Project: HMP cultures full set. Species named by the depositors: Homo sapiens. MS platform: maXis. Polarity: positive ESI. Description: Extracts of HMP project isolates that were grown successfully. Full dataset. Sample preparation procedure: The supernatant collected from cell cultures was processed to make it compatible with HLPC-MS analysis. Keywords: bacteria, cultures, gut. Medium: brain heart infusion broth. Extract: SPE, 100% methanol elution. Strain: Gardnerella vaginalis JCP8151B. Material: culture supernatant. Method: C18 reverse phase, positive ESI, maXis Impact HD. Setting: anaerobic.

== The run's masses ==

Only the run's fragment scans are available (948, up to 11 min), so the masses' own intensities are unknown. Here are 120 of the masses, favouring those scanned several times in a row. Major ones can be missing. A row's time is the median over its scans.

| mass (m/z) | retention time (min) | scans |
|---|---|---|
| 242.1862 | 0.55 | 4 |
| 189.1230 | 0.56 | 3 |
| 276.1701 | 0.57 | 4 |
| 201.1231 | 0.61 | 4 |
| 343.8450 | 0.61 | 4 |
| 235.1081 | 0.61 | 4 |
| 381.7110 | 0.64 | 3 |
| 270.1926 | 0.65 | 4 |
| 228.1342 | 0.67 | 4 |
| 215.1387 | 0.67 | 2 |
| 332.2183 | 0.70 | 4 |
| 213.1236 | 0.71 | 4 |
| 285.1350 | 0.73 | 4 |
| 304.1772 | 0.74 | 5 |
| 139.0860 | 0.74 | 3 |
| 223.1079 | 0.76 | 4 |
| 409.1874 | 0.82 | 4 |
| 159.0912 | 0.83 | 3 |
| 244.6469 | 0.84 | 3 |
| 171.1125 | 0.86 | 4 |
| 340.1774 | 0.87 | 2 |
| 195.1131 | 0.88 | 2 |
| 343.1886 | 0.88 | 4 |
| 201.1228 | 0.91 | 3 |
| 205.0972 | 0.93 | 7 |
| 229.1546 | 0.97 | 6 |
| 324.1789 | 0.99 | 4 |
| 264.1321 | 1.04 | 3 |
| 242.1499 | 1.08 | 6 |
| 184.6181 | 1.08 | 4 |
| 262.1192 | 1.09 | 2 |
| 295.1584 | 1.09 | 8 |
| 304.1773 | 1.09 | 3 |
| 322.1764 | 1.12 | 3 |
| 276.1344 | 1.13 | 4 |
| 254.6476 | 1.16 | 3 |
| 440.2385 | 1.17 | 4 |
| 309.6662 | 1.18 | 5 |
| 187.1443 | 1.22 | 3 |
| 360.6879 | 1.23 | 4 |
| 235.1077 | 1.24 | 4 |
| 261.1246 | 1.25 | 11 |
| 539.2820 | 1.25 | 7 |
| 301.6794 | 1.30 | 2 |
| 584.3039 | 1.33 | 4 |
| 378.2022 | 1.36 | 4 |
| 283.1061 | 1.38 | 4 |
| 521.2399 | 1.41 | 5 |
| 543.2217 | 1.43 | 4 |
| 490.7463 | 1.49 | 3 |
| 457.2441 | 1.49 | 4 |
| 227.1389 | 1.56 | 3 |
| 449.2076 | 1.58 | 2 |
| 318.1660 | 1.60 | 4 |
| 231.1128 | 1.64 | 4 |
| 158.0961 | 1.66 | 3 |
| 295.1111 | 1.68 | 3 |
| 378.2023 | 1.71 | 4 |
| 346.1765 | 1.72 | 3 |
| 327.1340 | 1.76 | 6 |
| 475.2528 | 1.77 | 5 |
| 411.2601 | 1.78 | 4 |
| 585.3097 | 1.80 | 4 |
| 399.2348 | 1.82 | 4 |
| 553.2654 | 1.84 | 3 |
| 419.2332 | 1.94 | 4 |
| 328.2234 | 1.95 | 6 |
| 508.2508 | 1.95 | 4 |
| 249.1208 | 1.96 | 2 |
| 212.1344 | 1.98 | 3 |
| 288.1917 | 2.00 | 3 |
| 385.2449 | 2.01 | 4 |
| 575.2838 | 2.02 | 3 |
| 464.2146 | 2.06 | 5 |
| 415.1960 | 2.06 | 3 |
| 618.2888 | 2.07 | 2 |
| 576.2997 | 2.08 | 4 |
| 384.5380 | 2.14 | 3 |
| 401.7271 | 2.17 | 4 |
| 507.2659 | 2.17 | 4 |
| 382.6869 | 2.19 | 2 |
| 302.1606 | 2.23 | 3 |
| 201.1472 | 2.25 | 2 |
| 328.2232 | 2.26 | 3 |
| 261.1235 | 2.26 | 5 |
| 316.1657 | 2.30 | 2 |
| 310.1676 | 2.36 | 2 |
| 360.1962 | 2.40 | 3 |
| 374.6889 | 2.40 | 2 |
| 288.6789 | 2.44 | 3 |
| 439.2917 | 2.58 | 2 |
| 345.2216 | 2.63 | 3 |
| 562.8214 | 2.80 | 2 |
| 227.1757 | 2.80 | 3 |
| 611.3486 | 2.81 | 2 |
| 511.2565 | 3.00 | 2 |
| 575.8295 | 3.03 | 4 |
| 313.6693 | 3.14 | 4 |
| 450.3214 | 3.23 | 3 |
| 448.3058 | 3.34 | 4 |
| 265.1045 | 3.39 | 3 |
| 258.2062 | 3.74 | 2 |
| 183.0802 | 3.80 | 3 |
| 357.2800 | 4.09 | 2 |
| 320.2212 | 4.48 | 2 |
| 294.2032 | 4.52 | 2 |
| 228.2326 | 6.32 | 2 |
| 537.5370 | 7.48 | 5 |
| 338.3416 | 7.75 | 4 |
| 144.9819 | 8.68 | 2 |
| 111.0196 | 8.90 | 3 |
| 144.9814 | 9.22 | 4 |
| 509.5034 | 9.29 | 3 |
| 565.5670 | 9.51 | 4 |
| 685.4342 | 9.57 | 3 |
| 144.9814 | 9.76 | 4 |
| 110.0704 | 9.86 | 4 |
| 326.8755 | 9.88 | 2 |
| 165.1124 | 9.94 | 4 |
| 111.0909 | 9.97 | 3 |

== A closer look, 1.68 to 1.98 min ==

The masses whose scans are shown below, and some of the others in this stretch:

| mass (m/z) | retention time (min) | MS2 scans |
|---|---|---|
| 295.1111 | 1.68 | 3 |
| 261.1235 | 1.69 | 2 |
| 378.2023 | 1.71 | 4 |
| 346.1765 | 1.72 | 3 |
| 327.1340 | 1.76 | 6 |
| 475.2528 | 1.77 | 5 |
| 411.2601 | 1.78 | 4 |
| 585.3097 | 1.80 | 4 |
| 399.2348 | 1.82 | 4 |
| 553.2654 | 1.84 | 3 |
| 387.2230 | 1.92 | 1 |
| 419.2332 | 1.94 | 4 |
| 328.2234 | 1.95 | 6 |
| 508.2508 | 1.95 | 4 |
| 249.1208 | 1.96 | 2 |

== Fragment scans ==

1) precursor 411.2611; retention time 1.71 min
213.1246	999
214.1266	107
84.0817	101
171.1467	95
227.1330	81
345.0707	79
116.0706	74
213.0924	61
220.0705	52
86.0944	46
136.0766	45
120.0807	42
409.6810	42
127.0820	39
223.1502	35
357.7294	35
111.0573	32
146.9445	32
Tentatively CC(C)C(N)C(=O)NC(C(=O)N1CCCC1C(=O)N1CCCC1C(=O)O)C(C)C or a related isomer (C20H34N4O5, [M+H]+). This scan alone may not settle the call.
Peak formulas, by exact mass:
- 84.0817 C5H10N+
- 116.0706 C5H10NO2+
- 213.1246 C13H15N3+•
- 220.0705 C10H10N3O3+
- 227.1330 C6H19N4O5+

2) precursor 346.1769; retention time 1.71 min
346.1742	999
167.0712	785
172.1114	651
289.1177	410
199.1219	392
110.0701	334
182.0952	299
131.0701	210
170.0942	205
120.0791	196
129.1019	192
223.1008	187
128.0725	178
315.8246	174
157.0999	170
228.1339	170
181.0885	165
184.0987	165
Ion formula probably C18H24N3O4+. This scan alone may not settle the call.
Peak formulas, by exact mass:
- 110.0701 C5H8N3+
- 129.1019 C6H13N2O+
- 131.0701 C6H11O3+
- 157.0999 C12H13+
- 167.0712 C12H9N+•
- 172.1114 C12H14N+
- 181.0885 C13H11N+•
- 182.0952 C13H12N+
- 184.0987 C12H12N2+•
- 199.1219 C13H15N2+
- 228.1339 C10H18N3O3+
- 289.1177 C15H17N2O4+
- 346.1742 precursor

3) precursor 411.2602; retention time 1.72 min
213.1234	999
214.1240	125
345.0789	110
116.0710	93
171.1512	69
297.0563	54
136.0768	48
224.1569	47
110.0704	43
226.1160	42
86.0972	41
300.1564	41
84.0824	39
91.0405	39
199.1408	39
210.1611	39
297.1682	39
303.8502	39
Tentatively CC(C)C(N)C(=O)NC(C(=O)N1CCCC1C(=O)N1CCCC1C(=O)O)C(C)C or a related isomer (C20H34N4O5, [M+H]+). This scan alone may not settle the call.
Peak formulas, by exact mass:
- 86.0972 C5H12N+
- 110.0704 C5H8N3+
- 116.0710 C5H10NO2+
- 213.1234 C10H17N2O3+

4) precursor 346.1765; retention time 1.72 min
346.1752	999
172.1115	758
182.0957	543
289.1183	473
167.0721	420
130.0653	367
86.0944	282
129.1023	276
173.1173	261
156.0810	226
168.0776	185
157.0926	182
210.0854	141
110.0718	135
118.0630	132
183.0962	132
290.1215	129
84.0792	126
Likely formula C18H23N3O4 ([M+H]+, ion C18H24N3O4+). This scan alone may not settle the call.
Peak formulas, by exact mass:
- 110.0718 C5H8N3+
- 129.1023 C6H13N2O+
- 130.0653 C9H8N+
- 156.0810 C11H10N+
- 167.0721 C12H9N+•
- 172.1115 C12H14N+
- 182.0957 C13H12N+
- 210.0854 C9H12N3O3+
- 289.1183 C15H17N2O4+
- 346.1752 precursor

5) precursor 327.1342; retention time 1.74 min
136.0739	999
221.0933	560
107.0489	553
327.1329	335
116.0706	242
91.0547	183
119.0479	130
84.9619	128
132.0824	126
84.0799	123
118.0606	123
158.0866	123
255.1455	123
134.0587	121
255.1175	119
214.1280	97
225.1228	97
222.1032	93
Likely formula C18H18N2O4 ([M+H]+, ion C18H19N2O4+). This scan alone may not settle the call.
Possible structures for C18H18N2O4 [M+H]+ (probability):
- O=C1NC(Cc2ccc(O)cc2)C(=O)NC1Cc1ccc(O)cc1: 0.39
- not listed: 0.61
Peak formulas, by exact mass:
- 84.0799 C5H10N+
- 91.0547 C7H7+
- 107.0489 C7H7O+
- 116.0706 C5H10NO2+
- 119.0479 C8H7O+
- 134.0587 C8H8NO+
- 327.1329 precursor

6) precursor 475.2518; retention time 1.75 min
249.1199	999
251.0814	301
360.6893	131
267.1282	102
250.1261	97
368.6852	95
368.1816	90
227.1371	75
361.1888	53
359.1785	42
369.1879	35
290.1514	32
Ion formula probably C22H36N4NaO6+. This scan alone may not settle the call.
Peak formulas, by exact mass:
- 267.1282 C8H19N4O6+

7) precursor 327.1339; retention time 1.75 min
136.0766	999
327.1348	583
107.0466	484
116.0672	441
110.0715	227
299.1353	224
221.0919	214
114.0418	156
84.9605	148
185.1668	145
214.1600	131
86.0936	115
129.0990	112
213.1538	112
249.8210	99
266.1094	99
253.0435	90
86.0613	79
Likely formula C18H18N2O4 ([M+H]+, ion C18H19N2O4+).

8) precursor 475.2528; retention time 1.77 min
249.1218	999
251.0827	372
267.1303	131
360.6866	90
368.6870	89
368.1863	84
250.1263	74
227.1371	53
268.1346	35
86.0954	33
Ion formula C22H36N4NaO6+; adduct and structure open. This scan alone may not settle the call.

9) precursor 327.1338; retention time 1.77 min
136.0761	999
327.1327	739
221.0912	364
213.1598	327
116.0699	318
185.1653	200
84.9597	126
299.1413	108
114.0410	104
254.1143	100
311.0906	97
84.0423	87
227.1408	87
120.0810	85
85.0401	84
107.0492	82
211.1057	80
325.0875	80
Likely formula C18H18N2O4 ([M+H]+, ion C18H19N2O4+).
Possible structures (probability):
- O=C1NC(Cc2ccc(O)cc2)C(=O)NC1Cc1ccc(O)cc1 as [M+H]+: 0.46
- Tyr-Tyr, NC(Cc1ccc(O)cc1)C(=O)NC(Cc1ccc(O)cc1)C(=O)O as [M+H-H2O]+: 0.18
- not listed: 0.36
Peak formulas, by exact mass:
- 85.0401 C3H5N2O+
- 107.0492 C7H7O+
- 116.0699 C5H10NO2+
- 136.0761 C8H10NO+
- 211.1057 C10H15N2O3+
- 221.0912 C11H13N2O3+
- 227.1408 C16H19O+
- 327.1327 precursor

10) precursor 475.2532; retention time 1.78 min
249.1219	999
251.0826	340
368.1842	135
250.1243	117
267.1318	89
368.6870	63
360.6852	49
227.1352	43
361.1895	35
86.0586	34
Ion formula C22H36N4NaO6+; adduct and structure open. This scan alone may not settle the call.
Peak formulas, by exact mass:
- 368.1842 C20H27NNaO4+

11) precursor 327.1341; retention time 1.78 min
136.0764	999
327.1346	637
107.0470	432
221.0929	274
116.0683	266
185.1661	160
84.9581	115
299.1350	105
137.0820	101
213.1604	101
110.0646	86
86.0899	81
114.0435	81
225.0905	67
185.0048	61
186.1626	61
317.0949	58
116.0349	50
Ion formula probably C18H19N2O4+. This scan alone may not settle the call.

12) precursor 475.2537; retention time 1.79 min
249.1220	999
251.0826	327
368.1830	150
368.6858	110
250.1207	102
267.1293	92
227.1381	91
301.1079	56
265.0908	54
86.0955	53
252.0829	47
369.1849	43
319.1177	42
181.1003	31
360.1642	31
Ion formula C22H36N4NaO6+; adduct and structure open. This scan alone may not settle the call.
Peak formulas, by exact mass:
- 86.0955 C5H12N+
- 227.1381 C11H19N2O3+
- 319.1177 C17H19O6+

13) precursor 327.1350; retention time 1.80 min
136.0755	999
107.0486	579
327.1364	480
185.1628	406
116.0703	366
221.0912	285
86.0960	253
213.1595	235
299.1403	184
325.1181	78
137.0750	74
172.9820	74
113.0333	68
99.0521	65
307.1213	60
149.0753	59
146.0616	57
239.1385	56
Likely O=C1NC(Cc2ccc(O)cc2)C(=O)NC1Cc1ccc(O)cc1 or a close isomer (C18H18N2O4, [M+H]+). Likely class: Carboxylic acids and derivatives.
Peak formulas, by exact mass:
- 86.0960 C5H12N+
- 107.0486 C7H7O+
- 113.0333 C4H5N2O2+
- 116.0703 C5H10NO2+
- 136.0755 C8H10NO+
- 221.0912 C11H13N2O3+
- 299.1403 C17H19N2O3+
- 327.1364 precursor

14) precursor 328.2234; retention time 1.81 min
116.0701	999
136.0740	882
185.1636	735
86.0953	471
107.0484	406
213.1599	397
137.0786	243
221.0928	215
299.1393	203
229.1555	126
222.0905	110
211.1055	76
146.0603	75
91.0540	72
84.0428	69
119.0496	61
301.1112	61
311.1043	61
Likely formula C16H29N3O4 ([M+H]+, ion C16H30N3O4+). Likely class: Carboxylic acids and derivatives.
Possible structures for C16H29N3O4 [M+H]+ (probability):
- Val-Leu-Pro, CC(C)CC(NC(=O)C(N)C(C)C)C(=O)N1CCCC1C(=O)O: 0.17
- Val-Ile-Pro, CCC(C)C(NC(=O)C(N)C(C)C)C(=O)N1CCCC1C(=O)O: 0.11
- Ile-Val-Pro, CCC(C)C(N)C(=O)NC(C(=O)N1CCCC1C(=O)O)C(C)C: 0.09
- Leu-Val-Pro, CC(C)CC(N)C(=O)NC(C(=O)N1CCCC1C(=O)O)C(C)C: 0.07
- not listed: 0.56
Peak formulas, by exact mass:
- 86.0953 C5H12N+
- 91.0540 C7H7+
- 107.0484 C7H7O+
- 116.0701 C5H10NO2+
- 119.0496 C8H7O+
- 146.0603 C9H8NO+
- 185.1636 C10H21N2O+
- 211.1055 C10H15N2O3+
- 213.1599 C11H21N2O2+
- 229.1555 C11H21N2O3+

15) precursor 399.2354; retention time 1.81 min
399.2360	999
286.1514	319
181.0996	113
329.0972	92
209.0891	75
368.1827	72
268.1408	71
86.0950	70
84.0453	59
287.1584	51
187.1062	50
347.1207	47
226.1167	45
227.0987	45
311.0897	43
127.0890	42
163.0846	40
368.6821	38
Likely formula C17H30N6O5 ([M+H]+, ion C17H31N6O5+). This scan alone may not settle the call.
Peak formulas, by exact mass:
- 84.0453 C4H6NO+
- 86.0950 C5H12N+
- 187.1062 C8H15N2O3+
- 209.0891 C8H11N5O2+•
- 268.1408 C11H18N5O3+
- 399.2360 precursor

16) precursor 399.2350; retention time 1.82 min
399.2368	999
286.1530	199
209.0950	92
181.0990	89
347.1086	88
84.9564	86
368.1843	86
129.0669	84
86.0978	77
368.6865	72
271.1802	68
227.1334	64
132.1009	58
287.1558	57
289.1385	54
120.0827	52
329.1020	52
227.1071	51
Ion formula probably C17H31N6O5+. This scan alone may not settle the call.

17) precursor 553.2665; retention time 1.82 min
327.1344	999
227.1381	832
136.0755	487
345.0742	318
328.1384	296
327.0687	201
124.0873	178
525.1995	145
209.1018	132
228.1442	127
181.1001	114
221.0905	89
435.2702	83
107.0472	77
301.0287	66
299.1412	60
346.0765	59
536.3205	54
Likely formula C29H36N4O7 ([M+H]+, ion C29H37N4O7+).
Peak formulas, by exact mass:
- 124.0873 C6H10N3+
- 136.0755 C8H10NO+
- 181.1001 C14H13+
- 221.0905 C11H13N2O3+
- 227.1381 C11H19N2O3+
- 299.1412 C22H19O+

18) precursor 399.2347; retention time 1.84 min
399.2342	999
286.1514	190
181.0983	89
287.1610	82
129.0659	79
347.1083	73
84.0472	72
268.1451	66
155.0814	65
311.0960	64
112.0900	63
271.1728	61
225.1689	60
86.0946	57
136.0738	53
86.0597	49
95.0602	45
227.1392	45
Likely formula C17H30N6O5 ([M+H]+, ion C17H31N6O5+). This scan alone may not settle the call.
Peak formulas, by exact mass:
- 86.0597 C4H8NO+
- 95.0602 C5H7N2+
- 129.0659 C5H9N2O2+
- 155.0814 C7H11N2O2+
- 225.1689 C11H21N4O+
- 227.1392 C11H19N2O3+
- 268.1451 C16H18N3O+
- 271.1728 C7H23N6O5+
- 286.1514 C11H20N5O4+
- 399.2342 precursor

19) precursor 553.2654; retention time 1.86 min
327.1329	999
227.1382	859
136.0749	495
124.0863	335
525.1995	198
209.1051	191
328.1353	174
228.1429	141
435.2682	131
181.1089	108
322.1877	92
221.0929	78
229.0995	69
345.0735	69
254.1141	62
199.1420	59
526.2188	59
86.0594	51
Likely formula C29H36N4O7 ([M+H]+, ion C29H37N4O7+).
Peak formulas, by exact mass:
- 86.0594 C4H8NO+
- 124.0863 C6H10N3+
- 136.0749 C8H10NO+
- 199.1420 C10H19N2O2+
- 209.1051 C14H13N2+
- 221.0929 C11H13N2O3+
- 227.1382 C11H19N2O3+
- 229.0995 C18H13+
- 327.1329 C18H19N2O4+

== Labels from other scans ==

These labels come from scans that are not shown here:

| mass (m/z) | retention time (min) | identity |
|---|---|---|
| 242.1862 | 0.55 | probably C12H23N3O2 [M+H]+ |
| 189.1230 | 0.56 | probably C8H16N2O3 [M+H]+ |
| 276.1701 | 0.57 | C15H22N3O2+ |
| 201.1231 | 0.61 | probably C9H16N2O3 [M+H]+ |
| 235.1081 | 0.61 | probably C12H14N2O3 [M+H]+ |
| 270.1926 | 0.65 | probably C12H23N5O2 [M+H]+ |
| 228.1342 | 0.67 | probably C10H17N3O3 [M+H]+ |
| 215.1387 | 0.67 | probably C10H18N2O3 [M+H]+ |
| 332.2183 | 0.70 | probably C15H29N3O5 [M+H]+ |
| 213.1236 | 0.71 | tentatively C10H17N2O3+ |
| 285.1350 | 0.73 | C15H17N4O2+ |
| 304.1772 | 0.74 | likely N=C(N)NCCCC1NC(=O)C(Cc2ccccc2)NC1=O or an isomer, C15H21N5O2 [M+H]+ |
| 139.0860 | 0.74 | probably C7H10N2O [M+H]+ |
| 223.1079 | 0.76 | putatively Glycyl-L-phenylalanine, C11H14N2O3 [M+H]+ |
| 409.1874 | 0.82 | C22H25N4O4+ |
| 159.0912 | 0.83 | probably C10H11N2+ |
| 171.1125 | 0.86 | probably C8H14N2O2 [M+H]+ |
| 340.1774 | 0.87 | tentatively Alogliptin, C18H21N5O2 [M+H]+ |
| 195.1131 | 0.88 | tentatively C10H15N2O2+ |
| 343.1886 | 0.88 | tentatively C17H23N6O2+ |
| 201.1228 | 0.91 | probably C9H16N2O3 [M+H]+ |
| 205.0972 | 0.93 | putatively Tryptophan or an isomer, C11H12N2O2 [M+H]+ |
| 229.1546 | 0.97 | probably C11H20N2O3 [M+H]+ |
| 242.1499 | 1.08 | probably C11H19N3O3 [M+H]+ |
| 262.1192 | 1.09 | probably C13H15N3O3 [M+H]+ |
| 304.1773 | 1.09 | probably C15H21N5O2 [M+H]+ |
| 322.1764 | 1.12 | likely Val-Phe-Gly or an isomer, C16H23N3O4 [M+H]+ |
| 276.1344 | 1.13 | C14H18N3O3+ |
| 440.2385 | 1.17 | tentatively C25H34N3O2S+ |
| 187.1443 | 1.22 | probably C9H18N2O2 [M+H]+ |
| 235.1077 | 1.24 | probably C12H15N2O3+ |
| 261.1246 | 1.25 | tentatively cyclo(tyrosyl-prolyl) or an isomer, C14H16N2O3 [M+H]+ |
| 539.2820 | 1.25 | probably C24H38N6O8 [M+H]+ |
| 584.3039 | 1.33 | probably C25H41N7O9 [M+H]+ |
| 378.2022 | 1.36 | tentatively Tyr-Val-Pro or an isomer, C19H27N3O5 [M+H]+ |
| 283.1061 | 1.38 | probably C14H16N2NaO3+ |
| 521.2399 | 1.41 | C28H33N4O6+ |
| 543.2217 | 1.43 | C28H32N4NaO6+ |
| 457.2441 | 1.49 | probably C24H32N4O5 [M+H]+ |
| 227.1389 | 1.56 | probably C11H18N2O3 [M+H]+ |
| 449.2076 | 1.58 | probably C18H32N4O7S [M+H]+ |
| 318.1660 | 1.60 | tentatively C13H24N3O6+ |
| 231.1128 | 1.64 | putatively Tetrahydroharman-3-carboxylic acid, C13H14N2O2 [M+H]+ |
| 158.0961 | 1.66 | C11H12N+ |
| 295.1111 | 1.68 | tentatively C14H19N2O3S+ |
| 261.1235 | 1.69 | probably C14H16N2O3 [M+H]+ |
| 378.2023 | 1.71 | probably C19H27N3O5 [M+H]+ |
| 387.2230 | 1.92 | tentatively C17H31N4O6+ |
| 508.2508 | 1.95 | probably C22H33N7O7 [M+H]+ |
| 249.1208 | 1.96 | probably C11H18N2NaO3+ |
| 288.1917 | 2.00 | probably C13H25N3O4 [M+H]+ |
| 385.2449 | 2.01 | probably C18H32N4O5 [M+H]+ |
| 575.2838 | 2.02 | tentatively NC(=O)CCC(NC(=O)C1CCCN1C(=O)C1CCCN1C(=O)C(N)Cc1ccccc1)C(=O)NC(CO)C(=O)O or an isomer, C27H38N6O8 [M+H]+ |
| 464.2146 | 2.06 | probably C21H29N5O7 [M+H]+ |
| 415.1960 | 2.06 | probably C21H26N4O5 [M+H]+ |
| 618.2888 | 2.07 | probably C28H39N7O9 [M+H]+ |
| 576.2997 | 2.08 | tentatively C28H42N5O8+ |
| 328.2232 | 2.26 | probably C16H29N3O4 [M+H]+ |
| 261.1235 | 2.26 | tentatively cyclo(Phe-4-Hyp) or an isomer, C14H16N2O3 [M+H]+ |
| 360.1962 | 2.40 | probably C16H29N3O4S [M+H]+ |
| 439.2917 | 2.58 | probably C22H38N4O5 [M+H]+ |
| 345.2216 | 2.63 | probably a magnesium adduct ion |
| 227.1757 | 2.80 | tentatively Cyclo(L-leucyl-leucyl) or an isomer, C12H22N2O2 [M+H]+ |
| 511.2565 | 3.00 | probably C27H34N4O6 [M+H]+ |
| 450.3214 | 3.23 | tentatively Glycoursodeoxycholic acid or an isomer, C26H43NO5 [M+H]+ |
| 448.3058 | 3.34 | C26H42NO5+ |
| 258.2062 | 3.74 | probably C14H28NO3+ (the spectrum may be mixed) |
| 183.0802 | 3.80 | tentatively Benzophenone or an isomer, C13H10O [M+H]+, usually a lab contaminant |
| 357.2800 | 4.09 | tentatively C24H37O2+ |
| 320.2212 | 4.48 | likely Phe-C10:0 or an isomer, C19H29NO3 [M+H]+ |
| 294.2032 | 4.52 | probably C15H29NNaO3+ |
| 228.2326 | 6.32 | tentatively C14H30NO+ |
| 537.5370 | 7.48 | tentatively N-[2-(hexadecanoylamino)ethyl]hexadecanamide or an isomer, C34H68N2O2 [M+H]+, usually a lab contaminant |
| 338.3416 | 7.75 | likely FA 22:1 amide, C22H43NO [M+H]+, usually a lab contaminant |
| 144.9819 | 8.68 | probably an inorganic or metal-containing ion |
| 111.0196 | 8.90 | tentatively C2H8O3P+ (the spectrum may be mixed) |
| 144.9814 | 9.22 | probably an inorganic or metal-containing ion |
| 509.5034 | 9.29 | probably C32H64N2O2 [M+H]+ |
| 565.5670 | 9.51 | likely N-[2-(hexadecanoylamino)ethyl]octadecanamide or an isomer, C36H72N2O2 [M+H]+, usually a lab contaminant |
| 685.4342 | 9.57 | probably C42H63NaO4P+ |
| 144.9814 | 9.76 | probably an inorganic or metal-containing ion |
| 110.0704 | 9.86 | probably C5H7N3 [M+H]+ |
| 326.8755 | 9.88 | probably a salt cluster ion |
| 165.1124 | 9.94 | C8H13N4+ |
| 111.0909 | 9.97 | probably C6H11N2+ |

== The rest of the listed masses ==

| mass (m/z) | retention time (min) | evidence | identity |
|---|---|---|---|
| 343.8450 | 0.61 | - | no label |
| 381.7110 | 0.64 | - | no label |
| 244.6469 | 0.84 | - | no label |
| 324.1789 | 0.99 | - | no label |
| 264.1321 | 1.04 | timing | probably [M+Na]+ of the molecule that gives 242.1499 (C11H19N3O3) |
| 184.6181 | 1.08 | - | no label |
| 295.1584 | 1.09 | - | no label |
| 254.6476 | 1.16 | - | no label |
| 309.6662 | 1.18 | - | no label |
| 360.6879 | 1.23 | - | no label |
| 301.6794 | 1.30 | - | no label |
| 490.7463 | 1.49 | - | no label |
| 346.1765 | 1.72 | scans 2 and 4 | probably C18H23N3O4 [M+H]+ |
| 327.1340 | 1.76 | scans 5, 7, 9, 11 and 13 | likely O=C1NC(Cc2ccc(O)cc2)C(=O)NC1Cc1ccc(O)cc1 or an isomer, C18H18N2O4 [M+H]+ |
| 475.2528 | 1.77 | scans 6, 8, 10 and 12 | tentatively C22H36N4NaO6+ |
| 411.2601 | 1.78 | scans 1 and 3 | tentatively CC(C)C(N)C(=O)NC(C(=O)N1CCCC1C(=O)N1CCCC1C(=O)O)C(C)C or an isomer, C20H34N4O5 [M+H]+ |
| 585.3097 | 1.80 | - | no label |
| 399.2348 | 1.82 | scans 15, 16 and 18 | probably C17H30N6O5 [M+H]+ |
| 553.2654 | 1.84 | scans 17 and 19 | probably C29H36N4O7 [M+H]+ |
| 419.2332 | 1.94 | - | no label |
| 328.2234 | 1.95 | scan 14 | probably C16H29N3O4 [M+H]+ |
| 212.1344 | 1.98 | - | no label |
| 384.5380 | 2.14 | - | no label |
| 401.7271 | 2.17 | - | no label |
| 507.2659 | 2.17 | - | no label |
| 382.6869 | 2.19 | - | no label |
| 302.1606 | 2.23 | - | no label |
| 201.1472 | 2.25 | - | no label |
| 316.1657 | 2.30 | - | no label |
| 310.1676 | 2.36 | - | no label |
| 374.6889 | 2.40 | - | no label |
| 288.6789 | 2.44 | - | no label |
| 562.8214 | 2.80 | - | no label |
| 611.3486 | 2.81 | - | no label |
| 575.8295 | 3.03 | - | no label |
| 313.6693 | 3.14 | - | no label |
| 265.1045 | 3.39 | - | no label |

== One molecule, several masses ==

- At 1.08 min, 2 masses probably come from one molecule, C11H19N3O3: 242.1499 [M+H]+ and 264.1321 [M+Na]+.